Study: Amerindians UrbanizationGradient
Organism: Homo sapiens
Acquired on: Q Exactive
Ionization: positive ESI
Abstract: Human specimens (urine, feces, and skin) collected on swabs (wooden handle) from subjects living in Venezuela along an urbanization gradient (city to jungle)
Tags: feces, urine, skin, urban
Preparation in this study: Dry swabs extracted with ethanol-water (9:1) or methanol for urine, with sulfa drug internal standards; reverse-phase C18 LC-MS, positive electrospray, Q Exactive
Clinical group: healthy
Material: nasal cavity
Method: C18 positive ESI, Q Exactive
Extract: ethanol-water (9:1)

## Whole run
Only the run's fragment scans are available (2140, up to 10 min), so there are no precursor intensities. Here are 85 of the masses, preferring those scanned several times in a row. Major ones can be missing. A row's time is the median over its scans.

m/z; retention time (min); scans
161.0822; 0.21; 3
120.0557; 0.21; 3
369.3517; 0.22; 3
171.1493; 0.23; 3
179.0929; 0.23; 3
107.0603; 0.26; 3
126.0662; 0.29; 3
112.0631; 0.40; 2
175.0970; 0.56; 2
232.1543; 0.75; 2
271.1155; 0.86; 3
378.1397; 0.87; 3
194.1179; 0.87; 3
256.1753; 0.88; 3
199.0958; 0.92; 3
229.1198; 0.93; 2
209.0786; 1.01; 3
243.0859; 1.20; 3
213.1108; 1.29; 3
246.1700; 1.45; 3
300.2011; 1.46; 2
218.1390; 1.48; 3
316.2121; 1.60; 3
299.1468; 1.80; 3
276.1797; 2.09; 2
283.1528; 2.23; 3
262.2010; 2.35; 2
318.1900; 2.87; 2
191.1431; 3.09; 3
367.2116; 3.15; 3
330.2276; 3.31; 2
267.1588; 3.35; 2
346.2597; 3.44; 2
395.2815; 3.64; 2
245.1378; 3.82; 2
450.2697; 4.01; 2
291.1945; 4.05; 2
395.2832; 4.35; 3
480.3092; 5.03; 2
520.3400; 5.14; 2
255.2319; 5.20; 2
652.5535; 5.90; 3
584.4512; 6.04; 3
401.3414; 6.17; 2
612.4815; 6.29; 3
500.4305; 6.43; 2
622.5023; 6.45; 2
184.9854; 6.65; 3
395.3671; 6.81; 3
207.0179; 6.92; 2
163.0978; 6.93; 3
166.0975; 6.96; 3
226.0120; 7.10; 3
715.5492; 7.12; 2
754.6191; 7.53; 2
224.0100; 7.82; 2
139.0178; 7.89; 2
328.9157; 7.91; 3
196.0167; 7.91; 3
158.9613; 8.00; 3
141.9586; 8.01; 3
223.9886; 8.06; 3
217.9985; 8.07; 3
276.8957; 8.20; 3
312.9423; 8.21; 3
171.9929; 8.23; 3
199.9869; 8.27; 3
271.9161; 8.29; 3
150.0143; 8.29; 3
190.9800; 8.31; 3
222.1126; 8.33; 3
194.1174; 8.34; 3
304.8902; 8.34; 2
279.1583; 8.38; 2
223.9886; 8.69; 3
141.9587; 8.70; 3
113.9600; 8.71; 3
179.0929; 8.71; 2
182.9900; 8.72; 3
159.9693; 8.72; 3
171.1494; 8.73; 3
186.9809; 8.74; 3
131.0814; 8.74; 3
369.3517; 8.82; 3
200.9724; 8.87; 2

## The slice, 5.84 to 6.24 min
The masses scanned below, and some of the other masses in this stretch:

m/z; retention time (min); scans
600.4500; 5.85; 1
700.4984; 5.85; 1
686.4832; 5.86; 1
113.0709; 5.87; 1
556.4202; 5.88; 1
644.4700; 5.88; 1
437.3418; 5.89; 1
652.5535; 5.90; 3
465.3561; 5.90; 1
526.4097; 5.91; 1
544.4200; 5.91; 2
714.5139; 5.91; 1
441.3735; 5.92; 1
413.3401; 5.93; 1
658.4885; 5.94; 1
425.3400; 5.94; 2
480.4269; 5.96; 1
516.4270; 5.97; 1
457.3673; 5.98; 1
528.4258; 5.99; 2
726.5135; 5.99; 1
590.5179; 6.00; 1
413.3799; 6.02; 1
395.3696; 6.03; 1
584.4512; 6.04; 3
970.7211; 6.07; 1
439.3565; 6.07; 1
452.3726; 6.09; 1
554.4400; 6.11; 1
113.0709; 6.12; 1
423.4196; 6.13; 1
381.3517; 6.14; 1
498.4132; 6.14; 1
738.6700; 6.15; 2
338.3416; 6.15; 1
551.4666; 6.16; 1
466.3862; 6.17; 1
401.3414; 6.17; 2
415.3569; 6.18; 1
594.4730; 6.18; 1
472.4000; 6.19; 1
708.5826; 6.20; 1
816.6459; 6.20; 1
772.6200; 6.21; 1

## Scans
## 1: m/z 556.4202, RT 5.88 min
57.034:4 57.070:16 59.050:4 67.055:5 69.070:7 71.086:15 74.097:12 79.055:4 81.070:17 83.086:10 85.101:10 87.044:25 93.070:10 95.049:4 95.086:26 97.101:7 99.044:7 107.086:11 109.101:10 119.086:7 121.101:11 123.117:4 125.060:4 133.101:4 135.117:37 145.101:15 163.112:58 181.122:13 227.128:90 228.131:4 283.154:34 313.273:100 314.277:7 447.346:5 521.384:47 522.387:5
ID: C31H58NO7+; most likely C31H54O7 as [M+NH4]+. No structure assigned.

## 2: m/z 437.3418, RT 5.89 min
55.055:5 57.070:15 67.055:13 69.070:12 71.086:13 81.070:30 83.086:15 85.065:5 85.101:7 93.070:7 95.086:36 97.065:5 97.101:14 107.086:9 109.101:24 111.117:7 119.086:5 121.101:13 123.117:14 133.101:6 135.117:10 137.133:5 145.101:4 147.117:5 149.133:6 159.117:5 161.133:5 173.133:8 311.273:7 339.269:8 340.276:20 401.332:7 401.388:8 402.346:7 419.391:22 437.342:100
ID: Ion formula C30H45O2+; adduct and structure open.

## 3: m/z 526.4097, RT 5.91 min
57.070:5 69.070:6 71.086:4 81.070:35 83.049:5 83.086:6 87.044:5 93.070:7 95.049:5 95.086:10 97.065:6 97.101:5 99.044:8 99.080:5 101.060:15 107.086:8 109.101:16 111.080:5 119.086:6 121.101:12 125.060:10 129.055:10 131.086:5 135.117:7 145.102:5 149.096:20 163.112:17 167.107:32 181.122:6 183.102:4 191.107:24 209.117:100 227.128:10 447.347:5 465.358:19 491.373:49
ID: Tentative composition C30H56NO6+.

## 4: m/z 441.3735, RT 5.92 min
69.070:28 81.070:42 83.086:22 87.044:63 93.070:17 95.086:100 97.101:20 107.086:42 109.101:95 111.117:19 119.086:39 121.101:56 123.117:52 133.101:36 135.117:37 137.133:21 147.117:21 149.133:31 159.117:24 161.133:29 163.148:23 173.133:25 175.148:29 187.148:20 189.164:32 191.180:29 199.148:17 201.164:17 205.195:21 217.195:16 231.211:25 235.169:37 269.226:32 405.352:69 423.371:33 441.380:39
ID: C30H49O2+; most likely C30H48O2 as [M+H]+. No structure assigned. Likely class: Prenol lipids.

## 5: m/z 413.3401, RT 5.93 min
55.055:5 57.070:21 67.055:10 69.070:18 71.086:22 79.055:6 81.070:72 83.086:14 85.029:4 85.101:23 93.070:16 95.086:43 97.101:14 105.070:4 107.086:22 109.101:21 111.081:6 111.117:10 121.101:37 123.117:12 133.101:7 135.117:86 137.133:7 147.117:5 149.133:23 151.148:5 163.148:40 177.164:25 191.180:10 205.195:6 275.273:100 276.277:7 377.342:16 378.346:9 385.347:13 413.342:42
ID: Ion formula C28H45O2+; adduct and structure open.

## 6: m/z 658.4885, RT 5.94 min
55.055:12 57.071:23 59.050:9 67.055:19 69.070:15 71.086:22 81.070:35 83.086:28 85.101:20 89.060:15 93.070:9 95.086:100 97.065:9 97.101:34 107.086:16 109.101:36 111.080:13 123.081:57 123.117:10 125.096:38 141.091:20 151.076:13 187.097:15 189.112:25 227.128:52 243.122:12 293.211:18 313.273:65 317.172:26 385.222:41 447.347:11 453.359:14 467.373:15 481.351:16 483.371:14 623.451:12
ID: C36H68NO9+; most likely C36H64O9 as [M+NH4]+. No structure assigned.

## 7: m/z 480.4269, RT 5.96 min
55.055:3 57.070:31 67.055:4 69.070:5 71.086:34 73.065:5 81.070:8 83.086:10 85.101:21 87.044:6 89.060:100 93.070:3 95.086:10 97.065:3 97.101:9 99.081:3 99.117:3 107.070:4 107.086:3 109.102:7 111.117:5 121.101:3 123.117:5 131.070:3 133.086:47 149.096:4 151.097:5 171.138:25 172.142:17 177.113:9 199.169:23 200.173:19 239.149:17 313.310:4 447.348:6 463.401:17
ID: C26H58NO6+; most likely C26H54O6 as [M+NH4]+. No structure assigned. Likely class: Organooxygen compounds.
Structure candidates for C26H54O6 [M+NH4]+, most likely first: 2-[2-[2-[2-(2-hexadecoxyethoxy)ethoxy]ethoxy]ethoxy]ethanol, CCCCCCCCCCCCCCCCOCCOCCOCCOCCOCCO 0.48; not listed 0.52

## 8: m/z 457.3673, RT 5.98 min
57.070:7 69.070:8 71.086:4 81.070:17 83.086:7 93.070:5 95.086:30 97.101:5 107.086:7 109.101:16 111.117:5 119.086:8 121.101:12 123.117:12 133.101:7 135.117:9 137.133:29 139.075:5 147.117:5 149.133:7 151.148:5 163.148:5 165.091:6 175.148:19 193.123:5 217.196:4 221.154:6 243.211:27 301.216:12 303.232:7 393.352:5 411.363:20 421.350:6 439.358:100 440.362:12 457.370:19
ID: C30H49O3+; most likely C30H48O3 as [M+H]+. No structure assigned.

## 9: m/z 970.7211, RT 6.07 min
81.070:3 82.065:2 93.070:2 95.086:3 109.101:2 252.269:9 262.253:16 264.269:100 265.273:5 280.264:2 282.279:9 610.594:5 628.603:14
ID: C54H100NO13+; most likely C54H99NO13 as [M+H]+. No structure assigned.

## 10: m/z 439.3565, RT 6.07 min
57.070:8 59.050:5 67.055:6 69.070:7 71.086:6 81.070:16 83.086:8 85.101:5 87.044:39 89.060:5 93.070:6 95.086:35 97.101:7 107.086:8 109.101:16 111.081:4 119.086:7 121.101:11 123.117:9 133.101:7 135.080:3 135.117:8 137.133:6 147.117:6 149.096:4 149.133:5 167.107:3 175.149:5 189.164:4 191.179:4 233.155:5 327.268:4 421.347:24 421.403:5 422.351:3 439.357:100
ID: Ion formula C30H47O2+; adduct and structure open.

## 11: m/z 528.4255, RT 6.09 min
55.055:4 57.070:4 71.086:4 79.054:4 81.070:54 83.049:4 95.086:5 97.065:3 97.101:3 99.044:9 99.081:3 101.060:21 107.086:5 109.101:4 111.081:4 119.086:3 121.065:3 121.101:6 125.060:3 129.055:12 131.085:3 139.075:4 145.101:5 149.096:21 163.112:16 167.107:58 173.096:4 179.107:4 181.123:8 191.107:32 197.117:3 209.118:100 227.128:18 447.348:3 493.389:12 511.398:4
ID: C30H58NO6+; most likely C30H54O6 as [M+NH4]+. No structure assigned.

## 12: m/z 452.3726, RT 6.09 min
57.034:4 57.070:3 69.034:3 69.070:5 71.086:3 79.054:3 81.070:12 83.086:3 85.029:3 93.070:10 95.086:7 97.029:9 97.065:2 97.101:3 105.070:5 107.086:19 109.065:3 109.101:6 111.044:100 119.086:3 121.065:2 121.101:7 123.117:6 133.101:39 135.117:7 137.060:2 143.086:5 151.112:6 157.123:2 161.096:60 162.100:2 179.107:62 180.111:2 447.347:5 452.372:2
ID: Tentative composition C27H50NO4+.

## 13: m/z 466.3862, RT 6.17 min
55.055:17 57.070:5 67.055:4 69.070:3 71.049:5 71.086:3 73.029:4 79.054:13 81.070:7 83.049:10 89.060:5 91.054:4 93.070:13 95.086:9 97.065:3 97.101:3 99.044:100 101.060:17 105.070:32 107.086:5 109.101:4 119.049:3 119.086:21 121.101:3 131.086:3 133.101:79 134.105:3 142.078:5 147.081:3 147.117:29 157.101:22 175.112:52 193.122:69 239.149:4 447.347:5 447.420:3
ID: C28H52NO4+; most likely C28H48O4 as [M+NH4]+. No structure assigned.

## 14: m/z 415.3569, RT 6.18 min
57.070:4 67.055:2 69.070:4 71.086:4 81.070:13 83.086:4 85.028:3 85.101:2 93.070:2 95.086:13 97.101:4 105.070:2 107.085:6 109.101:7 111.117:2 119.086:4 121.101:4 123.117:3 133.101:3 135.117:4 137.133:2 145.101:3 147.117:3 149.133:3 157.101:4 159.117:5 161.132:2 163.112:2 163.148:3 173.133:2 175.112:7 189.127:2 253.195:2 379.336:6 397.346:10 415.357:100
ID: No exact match. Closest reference: cholestan-6-oxo-3,5-diol (LMST01010126), CC(C)CCCC(C)C1CCC2C3CC(=O)C4(O)CC(O)CCC4(C)C3CCC12C ([M+H-H2O]+ 401.3414), shifted by +14.0157 (+CH2). Ion formula C28H47O2+. Suggests one more CH2 (methylated form or homolog). The scaffold is a hypothesis.

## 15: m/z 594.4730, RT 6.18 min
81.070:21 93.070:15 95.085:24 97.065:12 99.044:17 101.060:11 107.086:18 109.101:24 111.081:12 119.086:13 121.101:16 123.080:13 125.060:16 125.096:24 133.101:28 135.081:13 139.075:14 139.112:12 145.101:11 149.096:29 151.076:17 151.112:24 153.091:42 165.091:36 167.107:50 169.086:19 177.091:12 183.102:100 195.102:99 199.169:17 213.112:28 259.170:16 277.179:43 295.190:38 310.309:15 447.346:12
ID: C35H64NO6+; most likely C35H60O6 as [M+NH4]+. No structure assigned.

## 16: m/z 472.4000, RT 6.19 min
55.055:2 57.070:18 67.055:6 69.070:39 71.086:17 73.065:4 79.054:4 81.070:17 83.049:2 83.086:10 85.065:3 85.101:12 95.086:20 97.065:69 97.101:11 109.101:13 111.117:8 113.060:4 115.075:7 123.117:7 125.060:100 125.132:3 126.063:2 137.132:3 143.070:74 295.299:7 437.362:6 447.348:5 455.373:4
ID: C27H54NO5+; most likely C27H50O5 as [M+NH4]+. No structure assigned.

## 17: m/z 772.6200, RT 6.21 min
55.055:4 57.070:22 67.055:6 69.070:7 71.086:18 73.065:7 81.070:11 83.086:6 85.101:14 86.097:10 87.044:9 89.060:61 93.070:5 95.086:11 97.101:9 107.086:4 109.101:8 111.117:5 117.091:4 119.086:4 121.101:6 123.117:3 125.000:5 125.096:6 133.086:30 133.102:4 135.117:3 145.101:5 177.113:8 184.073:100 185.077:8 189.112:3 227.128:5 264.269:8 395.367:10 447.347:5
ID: Level 3: PC O-36:2 | C44H86NO7P | [M+H]+.

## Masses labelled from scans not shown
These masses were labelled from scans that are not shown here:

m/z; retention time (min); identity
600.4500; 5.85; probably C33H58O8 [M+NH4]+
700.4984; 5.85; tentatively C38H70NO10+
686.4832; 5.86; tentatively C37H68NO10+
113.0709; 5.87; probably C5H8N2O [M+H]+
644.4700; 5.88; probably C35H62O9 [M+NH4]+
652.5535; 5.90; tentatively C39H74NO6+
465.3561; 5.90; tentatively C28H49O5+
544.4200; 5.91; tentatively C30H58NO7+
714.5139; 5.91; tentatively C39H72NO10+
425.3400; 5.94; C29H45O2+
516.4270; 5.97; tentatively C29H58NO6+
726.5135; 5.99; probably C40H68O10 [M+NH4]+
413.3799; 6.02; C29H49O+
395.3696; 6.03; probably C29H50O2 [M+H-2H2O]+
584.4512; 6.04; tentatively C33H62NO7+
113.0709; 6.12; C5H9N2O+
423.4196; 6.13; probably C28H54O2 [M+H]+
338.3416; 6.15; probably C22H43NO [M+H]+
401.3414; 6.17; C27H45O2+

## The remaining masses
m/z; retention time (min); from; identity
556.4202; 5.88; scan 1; probably C31H54O7 [M+NH4]+
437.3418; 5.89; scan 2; C30H45O2+
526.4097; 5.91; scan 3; tentatively C30H56NO6+
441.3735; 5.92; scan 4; probably C30H48O2 [M+H]+
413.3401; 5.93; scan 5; C28H45O2+
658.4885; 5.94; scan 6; probably C36H64O9 [M+NH4]+
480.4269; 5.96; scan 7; probably C26H54O6 [M+NH4]+
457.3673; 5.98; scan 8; probably C30H48O3 [M+H]+
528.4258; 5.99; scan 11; probably C30H54O6 [M+NH4]+
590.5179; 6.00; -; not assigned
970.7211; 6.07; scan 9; probably C54H99NO13 [M+H]+
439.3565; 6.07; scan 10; C30H47O2+
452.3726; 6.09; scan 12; tentatively C27H50NO4+
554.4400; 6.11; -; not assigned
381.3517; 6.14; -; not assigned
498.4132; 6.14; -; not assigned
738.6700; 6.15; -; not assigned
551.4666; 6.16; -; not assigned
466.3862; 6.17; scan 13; probably C28H48O4 [M+NH4]+
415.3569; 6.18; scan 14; C28H47O2+
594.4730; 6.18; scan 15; probably C35H60O6 [M+NH4]+
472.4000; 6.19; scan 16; probably C27H50O5 [M+NH4]+
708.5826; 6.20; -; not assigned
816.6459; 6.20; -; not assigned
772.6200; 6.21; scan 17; PC O-36:2, C44H86NO7P [M+H]+